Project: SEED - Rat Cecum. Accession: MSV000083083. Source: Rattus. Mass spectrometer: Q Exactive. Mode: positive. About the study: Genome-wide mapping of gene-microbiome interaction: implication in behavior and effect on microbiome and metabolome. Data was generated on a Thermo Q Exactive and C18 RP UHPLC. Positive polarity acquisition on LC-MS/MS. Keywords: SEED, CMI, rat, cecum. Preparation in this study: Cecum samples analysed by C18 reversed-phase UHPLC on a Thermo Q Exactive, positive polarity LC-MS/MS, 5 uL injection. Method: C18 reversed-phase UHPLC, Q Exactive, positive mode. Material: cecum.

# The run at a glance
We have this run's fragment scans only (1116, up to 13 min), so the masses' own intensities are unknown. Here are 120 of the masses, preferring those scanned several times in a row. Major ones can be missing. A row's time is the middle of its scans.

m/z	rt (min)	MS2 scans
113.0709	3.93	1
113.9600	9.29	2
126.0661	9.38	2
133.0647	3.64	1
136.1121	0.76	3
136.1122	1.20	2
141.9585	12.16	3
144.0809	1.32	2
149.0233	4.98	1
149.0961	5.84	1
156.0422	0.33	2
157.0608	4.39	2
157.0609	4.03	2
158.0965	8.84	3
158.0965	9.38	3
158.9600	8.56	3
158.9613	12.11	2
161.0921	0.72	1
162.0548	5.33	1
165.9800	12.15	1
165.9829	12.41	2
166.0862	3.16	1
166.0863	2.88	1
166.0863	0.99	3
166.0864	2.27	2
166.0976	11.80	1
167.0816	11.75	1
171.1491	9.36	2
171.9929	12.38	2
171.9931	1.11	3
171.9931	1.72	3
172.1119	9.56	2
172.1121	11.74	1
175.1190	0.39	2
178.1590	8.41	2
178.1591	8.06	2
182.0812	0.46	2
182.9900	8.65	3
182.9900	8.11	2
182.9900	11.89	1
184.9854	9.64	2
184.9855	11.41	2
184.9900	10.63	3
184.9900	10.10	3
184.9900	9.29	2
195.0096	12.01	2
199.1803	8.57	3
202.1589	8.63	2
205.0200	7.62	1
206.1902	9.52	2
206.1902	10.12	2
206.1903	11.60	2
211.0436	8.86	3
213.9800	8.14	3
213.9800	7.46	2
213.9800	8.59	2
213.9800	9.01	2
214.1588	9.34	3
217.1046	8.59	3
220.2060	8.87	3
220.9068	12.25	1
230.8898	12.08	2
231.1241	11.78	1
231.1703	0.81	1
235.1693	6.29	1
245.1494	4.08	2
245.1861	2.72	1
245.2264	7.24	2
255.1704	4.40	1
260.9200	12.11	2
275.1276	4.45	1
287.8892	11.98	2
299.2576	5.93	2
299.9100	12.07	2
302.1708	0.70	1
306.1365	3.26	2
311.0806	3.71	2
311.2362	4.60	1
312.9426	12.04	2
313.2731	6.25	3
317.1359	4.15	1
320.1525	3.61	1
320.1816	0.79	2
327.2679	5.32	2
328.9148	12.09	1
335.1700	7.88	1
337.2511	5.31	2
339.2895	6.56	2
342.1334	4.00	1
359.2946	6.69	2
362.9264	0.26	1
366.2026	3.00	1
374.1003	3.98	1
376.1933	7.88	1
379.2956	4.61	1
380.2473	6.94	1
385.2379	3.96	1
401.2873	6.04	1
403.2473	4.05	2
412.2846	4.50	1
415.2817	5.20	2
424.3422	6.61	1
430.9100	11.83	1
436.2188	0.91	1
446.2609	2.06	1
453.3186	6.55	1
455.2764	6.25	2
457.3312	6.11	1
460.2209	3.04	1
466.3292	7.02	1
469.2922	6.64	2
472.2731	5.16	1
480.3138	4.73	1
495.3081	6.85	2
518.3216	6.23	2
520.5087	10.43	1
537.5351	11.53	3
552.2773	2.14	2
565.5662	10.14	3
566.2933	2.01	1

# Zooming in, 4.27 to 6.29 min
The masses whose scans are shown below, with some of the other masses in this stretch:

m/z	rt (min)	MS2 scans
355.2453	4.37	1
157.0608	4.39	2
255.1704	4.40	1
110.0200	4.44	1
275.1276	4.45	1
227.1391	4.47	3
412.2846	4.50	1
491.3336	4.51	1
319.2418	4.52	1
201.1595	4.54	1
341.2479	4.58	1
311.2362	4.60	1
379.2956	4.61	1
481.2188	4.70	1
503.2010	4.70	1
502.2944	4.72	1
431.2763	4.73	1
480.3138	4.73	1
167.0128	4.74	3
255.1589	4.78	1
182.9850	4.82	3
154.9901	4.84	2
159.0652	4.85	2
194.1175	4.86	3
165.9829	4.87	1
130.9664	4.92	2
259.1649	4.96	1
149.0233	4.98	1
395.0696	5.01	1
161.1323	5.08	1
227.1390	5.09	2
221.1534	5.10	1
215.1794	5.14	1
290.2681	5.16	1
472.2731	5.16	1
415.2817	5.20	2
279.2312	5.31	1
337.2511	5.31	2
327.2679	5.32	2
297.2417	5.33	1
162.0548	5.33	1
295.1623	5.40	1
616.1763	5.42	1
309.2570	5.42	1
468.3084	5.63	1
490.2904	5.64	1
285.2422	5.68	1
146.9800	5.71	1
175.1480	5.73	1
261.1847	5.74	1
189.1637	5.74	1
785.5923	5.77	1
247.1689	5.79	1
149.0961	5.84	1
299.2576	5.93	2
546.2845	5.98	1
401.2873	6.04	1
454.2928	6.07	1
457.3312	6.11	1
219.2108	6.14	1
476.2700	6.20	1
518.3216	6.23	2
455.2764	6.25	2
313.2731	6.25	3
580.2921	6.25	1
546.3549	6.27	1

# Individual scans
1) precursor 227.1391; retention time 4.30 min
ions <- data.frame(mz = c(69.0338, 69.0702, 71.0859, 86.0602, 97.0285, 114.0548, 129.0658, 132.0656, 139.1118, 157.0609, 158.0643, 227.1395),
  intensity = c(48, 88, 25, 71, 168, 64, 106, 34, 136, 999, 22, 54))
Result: [M+H]+ of C11H18N2O3, probably pentobarbital, CCCC(C)C1(CC)C(=O)NC(=O)NC1=O. Class: Diazines.
Peak assignments:
  69.0338 C4H5O+
  69.0702 C5H9+
  86.0602 C4H8NO+
  97.0285 C5H5O2+
  114.0548 C5H8NO2+
  129.0658 C5H9N2O2+ (loss of C6H10O)
  139.1118 C9H15O+ (loss of C2H4N2O2)
  157.0609 C6H9N2O3+ (loss of C5H10)
  227.1395 C11H19N2O3+ precursor
Ranked candidates for C11H18N2O3 [M+H]+:
  pentobarbital, CCCC(C)C1(CC)C(=O)NC(=O)NC1=O, p=0.83
  5-ethyl-5-pentan-3-yl-1,3-diazinane-2,4,6-trione, CCC(CC)C1(CC)C(=O)NC(=O)NC1=O, p=0.04
  Amobarbital, CCC1(CCC(C)C)C(=O)N=C(O)NC1=O, p=0.03
  not listed, p=0.10

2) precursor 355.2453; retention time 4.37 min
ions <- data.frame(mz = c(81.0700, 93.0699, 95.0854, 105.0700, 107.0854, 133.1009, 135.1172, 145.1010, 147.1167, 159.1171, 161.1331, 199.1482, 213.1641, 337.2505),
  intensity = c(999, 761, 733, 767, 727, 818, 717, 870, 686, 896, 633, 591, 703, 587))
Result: Fragments with one fitting formula: 159.1171 C12H15+, 147.1167 C11H15+, 145.1010 C11H13+, 135.1172 C10H15+, 133.1009 C10H13+, 107.0854 C8H11+, 105.0700 C8H9+, 95.0854 C7H11+, 93.0699 C7H9+, 81.0700 C6H9+. Tentative formulas, best first: C18H36NaO5+ 0.11. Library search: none.

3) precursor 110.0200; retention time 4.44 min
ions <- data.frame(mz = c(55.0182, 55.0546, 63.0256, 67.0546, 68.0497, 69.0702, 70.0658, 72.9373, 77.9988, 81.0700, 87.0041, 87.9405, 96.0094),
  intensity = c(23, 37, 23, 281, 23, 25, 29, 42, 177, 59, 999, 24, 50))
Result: Likely inorganic or metal-containing ion. A better scan would help confirm this.

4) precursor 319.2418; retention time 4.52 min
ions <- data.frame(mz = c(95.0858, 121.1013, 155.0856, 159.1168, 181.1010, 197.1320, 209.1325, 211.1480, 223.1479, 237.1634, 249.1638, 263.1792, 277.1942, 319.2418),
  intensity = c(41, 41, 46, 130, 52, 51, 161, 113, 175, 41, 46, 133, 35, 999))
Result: Best ion formula, uncertain: C24H31+. A better scan would help confirm this.
Peak assignments:
  95.0858 C7H11+
  121.1013 C9H13+
  155.0856 C12H11+
  159.1168 C12H15+
  181.1010 C14H13+
  197.1320 C15H17+
  209.1325 C16H17+
  211.1480 C16H19+
  223.1479 C17H19+ (loss of C7H12)
  237.1634 C18H21+ (loss of C6H10)
  249.1638 C19H21+ (loss of C5H10)
  263.1792 C20H23+ (loss of C4H8)
  277.1942 C21H25+ (loss of C3H6)
  319.2418 C24H31+ precursor

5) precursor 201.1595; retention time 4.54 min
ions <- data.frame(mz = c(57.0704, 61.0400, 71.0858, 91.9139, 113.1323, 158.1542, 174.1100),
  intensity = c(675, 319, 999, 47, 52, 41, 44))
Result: C10H21N2O2+; most likely C10H20N2O2 as [M+H]+. No structure assigned.
Peak assignments:
  57.0704 C4H9+
  71.0858 C5H11+
  113.1323 C8H17+ (loss of C2H4N2O2)
  158.1542 C9H20NO+ (loss of HNCO)

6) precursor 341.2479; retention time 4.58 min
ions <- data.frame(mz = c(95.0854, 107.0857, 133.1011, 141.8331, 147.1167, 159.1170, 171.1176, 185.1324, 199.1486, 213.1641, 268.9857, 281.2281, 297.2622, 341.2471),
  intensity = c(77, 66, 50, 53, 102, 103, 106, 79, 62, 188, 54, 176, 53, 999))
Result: Ion formula C23H33O2+; adduct and structure open. A better scan would help confirm this.
Peak assignments:
  95.0854 C7H11+
  107.0857 C8H11+
  133.1011 C10H13+
  147.1167 C11H15+
  159.1170 C12H15+
  171.1176 C13H15+
  185.1324 C14H17+
  199.1486 C15H19+
  213.1641 C16H21+
  341.2471 C23H33O2+ precursor
Ranked candidates for C23H32O2 [M+H]+:
  Medrogestone, CC(=O)C1(C)CCC2C3C=C(C)C4=CC(=O)CCC4(C)C3CCC21C, p=0.42
  C=C1CCCOC12CCC1C3CCC4=CC(=O)CCC4C3CCC12C, p=0.11
  CC12CCC(O)CC1=CCC1C2CCC2(C)C(c3ccoc3)CCC12, p=0.04
  not listed, p=0.43

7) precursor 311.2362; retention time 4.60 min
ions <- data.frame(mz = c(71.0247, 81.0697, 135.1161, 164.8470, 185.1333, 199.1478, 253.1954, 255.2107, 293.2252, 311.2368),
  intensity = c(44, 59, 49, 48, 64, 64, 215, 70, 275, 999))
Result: Best ion formula, uncertain: C22H31O+.
Peak assignments:
  81.0697 C6H9+
  135.1161 C10H15+
  185.1333 C14H17+
  199.1478 C15H19+
  253.1954 C19H25+ (loss of C3H6O)
  255.2107 C19H27+ (loss of C3H4O)
  311.2368 C22H31O+ precursor
Ranked candidates for C22H32O2 [M+H-H2O]+:
  CC12CCC(O)CC1CCC1C2CCC23CC=CC(=O)C2CCC13, p=0.16
  CC12CCC(O)CC1CCC1C2CCC23C=CC(=O)CC2CCC13, p=0.08
  CC12CCC(O)CC1CCC1C2CCC23C(=O)C=CCC2CCC13, p=0.04
  not listed, p=0.72

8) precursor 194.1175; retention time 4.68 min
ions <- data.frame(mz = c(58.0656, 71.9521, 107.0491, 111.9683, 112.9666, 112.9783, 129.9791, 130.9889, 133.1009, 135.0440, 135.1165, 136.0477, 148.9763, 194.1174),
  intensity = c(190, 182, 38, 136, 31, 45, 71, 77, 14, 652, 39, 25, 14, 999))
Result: C11H16NO2+; most likely C11H16NO2 as [M]+. No structure assigned.
Peak assignments:
  58.0656 C3H8N+
  107.0491 C7H7O+ (loss of C4H9NO)
  135.0440 C8H7O2+ (loss of C3H9N)
  135.1165 C10H15+ (loss of CHNO2)
  194.1174 C11H16NO2+ precursor
Ranked candidates for C11H16NO2 [M]+:
  (4-carboxyphenyl)methyl-trimethylazanium, C[N+](C)(C)Cc1ccc(C(=O)O)cc1, p=0.48
  (3-carboxyphenyl)methyl-trimethylazanium, C[N+](C)(C)Cc1cccc(C(=O)O)c1, p=0.03
  not listed, p=0.49

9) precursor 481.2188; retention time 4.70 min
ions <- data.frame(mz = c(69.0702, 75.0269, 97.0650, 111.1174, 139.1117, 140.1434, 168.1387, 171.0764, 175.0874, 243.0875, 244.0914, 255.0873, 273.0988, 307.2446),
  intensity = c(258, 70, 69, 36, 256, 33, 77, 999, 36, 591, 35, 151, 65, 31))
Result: Fragments with one fitting formula: 171.0764 C7H11N2O3+, 168.1387 C10H18NO+, 139.1117 C9H15O+, 97.0650 C6H9O+, 69.0702 C5H9+. Tentative formulas, best first: C24H37N2O4S2+ 0.17. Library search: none.

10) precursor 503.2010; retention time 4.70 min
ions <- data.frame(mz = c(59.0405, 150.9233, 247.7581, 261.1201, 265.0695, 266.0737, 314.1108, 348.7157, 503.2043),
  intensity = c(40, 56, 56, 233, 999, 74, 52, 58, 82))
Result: No confident formula. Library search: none.

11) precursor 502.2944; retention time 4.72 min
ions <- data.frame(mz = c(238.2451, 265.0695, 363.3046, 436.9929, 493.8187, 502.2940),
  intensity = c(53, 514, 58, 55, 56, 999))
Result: Best ion formula, uncertain: C27H45NNaO4S+. This ion alone may not settle the call.

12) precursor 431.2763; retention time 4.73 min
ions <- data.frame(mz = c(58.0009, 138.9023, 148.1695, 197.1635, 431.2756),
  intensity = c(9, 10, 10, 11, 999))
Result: Best ion formula, uncertain: C24H40NaO5+. A better scan would help confirm this.

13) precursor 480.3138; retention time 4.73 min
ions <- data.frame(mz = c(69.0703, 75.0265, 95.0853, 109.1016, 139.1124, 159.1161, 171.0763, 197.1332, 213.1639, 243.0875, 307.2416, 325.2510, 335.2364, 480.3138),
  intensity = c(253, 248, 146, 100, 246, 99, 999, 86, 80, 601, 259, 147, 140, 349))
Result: Best ion formula, uncertain: C27H46NO4S+.

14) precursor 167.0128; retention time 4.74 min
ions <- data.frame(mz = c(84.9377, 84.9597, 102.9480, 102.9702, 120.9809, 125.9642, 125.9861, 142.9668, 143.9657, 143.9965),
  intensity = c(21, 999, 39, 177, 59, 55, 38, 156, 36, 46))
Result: Likely inorganic or metal-containing ion.

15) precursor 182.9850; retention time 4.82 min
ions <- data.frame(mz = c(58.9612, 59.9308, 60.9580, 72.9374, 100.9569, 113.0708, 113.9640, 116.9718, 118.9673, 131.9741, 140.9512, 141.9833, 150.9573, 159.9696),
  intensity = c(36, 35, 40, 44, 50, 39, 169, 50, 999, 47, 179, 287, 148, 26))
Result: Likely inorganic or metal-containing ion.

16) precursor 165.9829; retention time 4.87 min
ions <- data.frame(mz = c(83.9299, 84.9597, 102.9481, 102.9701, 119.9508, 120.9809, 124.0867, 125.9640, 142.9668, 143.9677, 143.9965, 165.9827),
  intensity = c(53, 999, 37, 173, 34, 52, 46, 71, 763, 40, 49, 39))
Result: Likely inorganic or metal-containing ion.

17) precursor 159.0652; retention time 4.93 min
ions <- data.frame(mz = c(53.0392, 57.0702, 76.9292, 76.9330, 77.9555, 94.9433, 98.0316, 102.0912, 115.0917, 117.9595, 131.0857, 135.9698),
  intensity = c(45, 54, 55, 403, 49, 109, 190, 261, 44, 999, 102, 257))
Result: Likely inorganic or metal-containing ion.

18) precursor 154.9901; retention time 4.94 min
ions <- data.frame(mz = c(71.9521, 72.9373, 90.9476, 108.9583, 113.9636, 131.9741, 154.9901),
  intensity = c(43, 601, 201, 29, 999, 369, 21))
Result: Likely inorganic or metal-containing ion.

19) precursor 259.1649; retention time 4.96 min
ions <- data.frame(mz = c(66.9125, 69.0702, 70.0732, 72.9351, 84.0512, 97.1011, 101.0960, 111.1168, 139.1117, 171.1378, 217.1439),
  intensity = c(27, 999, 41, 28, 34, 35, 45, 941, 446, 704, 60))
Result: Best ion formula, uncertain: C12H23N2O4+.
Peak assignments:
  69.0702 C5H9+
  101.0960 C6H13O+
  111.1168 C8H15+
  139.1117 C9H15O+
  171.1378 C10H19O2+ (loss of C2H4N2O2)
  217.1439 C11H21O4+ (loss of CH2N2)

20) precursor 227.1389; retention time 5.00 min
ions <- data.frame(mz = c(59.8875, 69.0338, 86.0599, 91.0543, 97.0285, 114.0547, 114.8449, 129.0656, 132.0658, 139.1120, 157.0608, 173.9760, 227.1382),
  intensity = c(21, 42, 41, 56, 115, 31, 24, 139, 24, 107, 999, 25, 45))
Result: [M+H]+ of C11H18N2O3, probably pentobarbital, CCCC(C)C1(CC)C(=O)NC(=O)NC1=O. Class: Diazines.
Peak assignments:
  69.0338 C4H5O+
  86.0599 C4H8NO+
  91.0543 C7H7+
  97.0285 C5H5O2+
  129.0656 C5H9N2O2+ (loss of C6H10O)
  139.1120 C9H15O+ (loss of C2H4N2O2)
  157.0608 C6H9N2O3+ (loss of C5H10)
  227.1382 C11H19N2O3+ precursor
Ranked candidates for C11H18N2O3 [M+H]+:
  pentobarbital, CCCC(C)C1(CC)C(=O)NC(=O)NC1=O, p=0.82
  5-ethyl-5-pentan-3-yl-1,3-diazinane-2,4,6-trione, CCC(CC)C1(CC)C(=O)NC(=O)NC1=O, p=0.04
  Amobarbital, CCC1(CCC(C)C)C(=O)N=C(O)NC1=O, p=0.03
  not listed, p=0.11

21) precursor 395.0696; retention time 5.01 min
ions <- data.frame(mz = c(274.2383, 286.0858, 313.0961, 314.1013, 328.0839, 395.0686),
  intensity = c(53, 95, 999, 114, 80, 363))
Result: Tentatively 1-amino-4-anilino-9,10-dioxoanthracene-2-sulfonic acid, Nc1c(S(=O)(=O)O)cc(Nc2ccccc2)c2c1C(=O)c1ccccc1C2=O (C20H14N2O5S, [M+H]+). Class: Anthracenes.
Peak assignments:
  286.0858 C19H12NO2+
  313.0961 C20H13N2O2+ (loss of H2O3S)
  395.0686 C20H15N2O5S+ precursor
Ranked candidates for C20H14N2O5S [M+H]+:
  1-amino-4-anilino-9,10-dioxoanthracene-2-sulfonic acid, Nc1c(S(=O)(=O)O)cc(Nc2ccccc2)c2c1C(=O)c1ccccc1C2=O, p=0.67
  O=c1c2c([nH]c3ccccc13)Cc1c([nH]c3cccc(S(=O)(=O)O)c3c1=O)C2, p=0.08
  1,3-diamino-9,10-dioxo-4-phenylanthracene-2-sulfonic acid, Nc1c2c(c(-c3ccccc3)c(N)c1S(=O)(=O)O)C(=O)c1ccccc1C2=O, p=0.03
  not listed, p=0.22

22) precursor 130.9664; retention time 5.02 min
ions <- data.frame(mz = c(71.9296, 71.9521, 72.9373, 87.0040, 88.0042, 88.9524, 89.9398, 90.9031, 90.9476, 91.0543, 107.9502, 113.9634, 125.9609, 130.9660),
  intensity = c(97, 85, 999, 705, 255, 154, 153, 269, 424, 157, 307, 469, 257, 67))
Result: Likely inorganic or metal-containing ion.

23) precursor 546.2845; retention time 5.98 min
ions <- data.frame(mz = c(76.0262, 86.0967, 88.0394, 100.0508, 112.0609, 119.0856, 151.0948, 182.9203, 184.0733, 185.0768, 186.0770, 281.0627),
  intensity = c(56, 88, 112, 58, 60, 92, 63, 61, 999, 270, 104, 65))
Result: Best ion formula, uncertain: C26H45NO9P+. A better scan would help confirm this.
Peak assignments:
  86.0967 C5H12N+
  88.0394 C3H6NO2+
  119.0856 C9H11+
  184.0733 C5H15NO4P+

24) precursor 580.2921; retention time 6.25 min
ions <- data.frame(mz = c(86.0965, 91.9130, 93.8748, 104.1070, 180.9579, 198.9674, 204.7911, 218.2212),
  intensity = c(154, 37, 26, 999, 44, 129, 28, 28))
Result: Fragments with one fitting formula: 104.1070 C5H14NO+, 86.0965 C5H12N+. Often a marker: 104.1070 (choline), 86.0965 (leucine or isoleucine immonium); isomers are possible. No confident formula. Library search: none.

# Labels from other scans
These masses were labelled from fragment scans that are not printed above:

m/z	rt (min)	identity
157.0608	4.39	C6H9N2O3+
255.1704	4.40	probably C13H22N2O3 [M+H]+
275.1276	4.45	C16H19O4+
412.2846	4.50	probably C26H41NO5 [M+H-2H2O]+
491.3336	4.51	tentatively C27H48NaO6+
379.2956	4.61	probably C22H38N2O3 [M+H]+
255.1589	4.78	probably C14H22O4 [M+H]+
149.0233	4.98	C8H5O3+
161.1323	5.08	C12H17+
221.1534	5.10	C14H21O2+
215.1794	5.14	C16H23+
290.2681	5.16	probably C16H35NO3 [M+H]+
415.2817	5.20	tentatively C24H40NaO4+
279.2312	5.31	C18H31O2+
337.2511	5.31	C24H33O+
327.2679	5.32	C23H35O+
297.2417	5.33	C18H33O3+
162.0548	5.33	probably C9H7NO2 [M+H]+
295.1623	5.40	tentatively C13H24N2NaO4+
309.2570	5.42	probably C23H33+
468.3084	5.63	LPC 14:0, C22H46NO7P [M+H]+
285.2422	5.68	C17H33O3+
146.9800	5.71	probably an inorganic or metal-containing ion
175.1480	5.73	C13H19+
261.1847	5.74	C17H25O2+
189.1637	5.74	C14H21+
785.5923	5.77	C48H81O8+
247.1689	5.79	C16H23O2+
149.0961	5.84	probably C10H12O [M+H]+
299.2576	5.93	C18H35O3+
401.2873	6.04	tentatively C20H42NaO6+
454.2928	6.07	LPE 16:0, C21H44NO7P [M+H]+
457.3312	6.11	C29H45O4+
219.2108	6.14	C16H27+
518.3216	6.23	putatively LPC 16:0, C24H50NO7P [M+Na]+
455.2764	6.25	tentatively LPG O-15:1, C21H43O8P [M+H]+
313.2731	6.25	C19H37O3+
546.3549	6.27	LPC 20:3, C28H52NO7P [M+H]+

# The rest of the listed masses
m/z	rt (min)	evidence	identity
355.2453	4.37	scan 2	no label
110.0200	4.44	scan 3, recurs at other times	probably an inorganic or metal-containing ion (perhaps background, or a peak's tail)
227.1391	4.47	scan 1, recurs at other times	likely pentobarbital, C11H18N2O3 [M+H]+ (perhaps background, or a peak's tail)
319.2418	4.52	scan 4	tentatively C24H31+
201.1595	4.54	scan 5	probably C10H20N2O2 [M+H]+
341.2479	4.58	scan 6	probably C23H33O2+
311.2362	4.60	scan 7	tentatively C22H31O+
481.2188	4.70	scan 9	no label
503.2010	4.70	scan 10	no label
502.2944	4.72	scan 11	tentatively C27H45NNaO4S+
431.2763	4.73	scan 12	tentatively C24H40NaO5+
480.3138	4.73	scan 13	tentatively C27H46NO4S+
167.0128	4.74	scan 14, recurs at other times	probably an inorganic or metal-containing ion (perhaps background, or a peak's tail)
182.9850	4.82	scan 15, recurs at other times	probably an inorganic or metal-containing ion (perhaps background, or a peak's tail)
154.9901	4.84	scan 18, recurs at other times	probably an inorganic or metal-containing ion (perhaps background, or a peak's tail)
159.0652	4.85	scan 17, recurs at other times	probably an inorganic or metal-containing ion (perhaps background, or a peak's tail)
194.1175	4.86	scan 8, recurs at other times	probably C11H16NO2 [M]+ (perhaps background, or a peak's tail)
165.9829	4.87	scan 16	probably an inorganic or metal-containing ion
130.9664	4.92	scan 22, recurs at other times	probably an inorganic or metal-containing ion (perhaps background, or a peak's tail)
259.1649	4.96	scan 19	tentatively C12H23N2O4+
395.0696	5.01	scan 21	tentatively 1-amino-4-anilino-9,10-dioxoanthracene-2-sulfonic acid, C20H14N2O5S [M+H]+
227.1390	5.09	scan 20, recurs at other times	likely pentobarbital, C11H18N2O3 [M+H]+ (perhaps background, or a peak's tail)
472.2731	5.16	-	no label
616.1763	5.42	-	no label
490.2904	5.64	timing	probably [M+Na]+ of the molecule that gives 468.3084 (LPC 14:0)
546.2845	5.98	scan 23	tentatively C26H45NO9P+
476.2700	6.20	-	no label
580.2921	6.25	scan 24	no label

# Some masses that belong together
- At 5.63 min, 2 masses probably come from one molecule, LPC 14:0 (C22H46NO7P): 468.3084 [M+H]+ and 490.2904 [M+Na]+.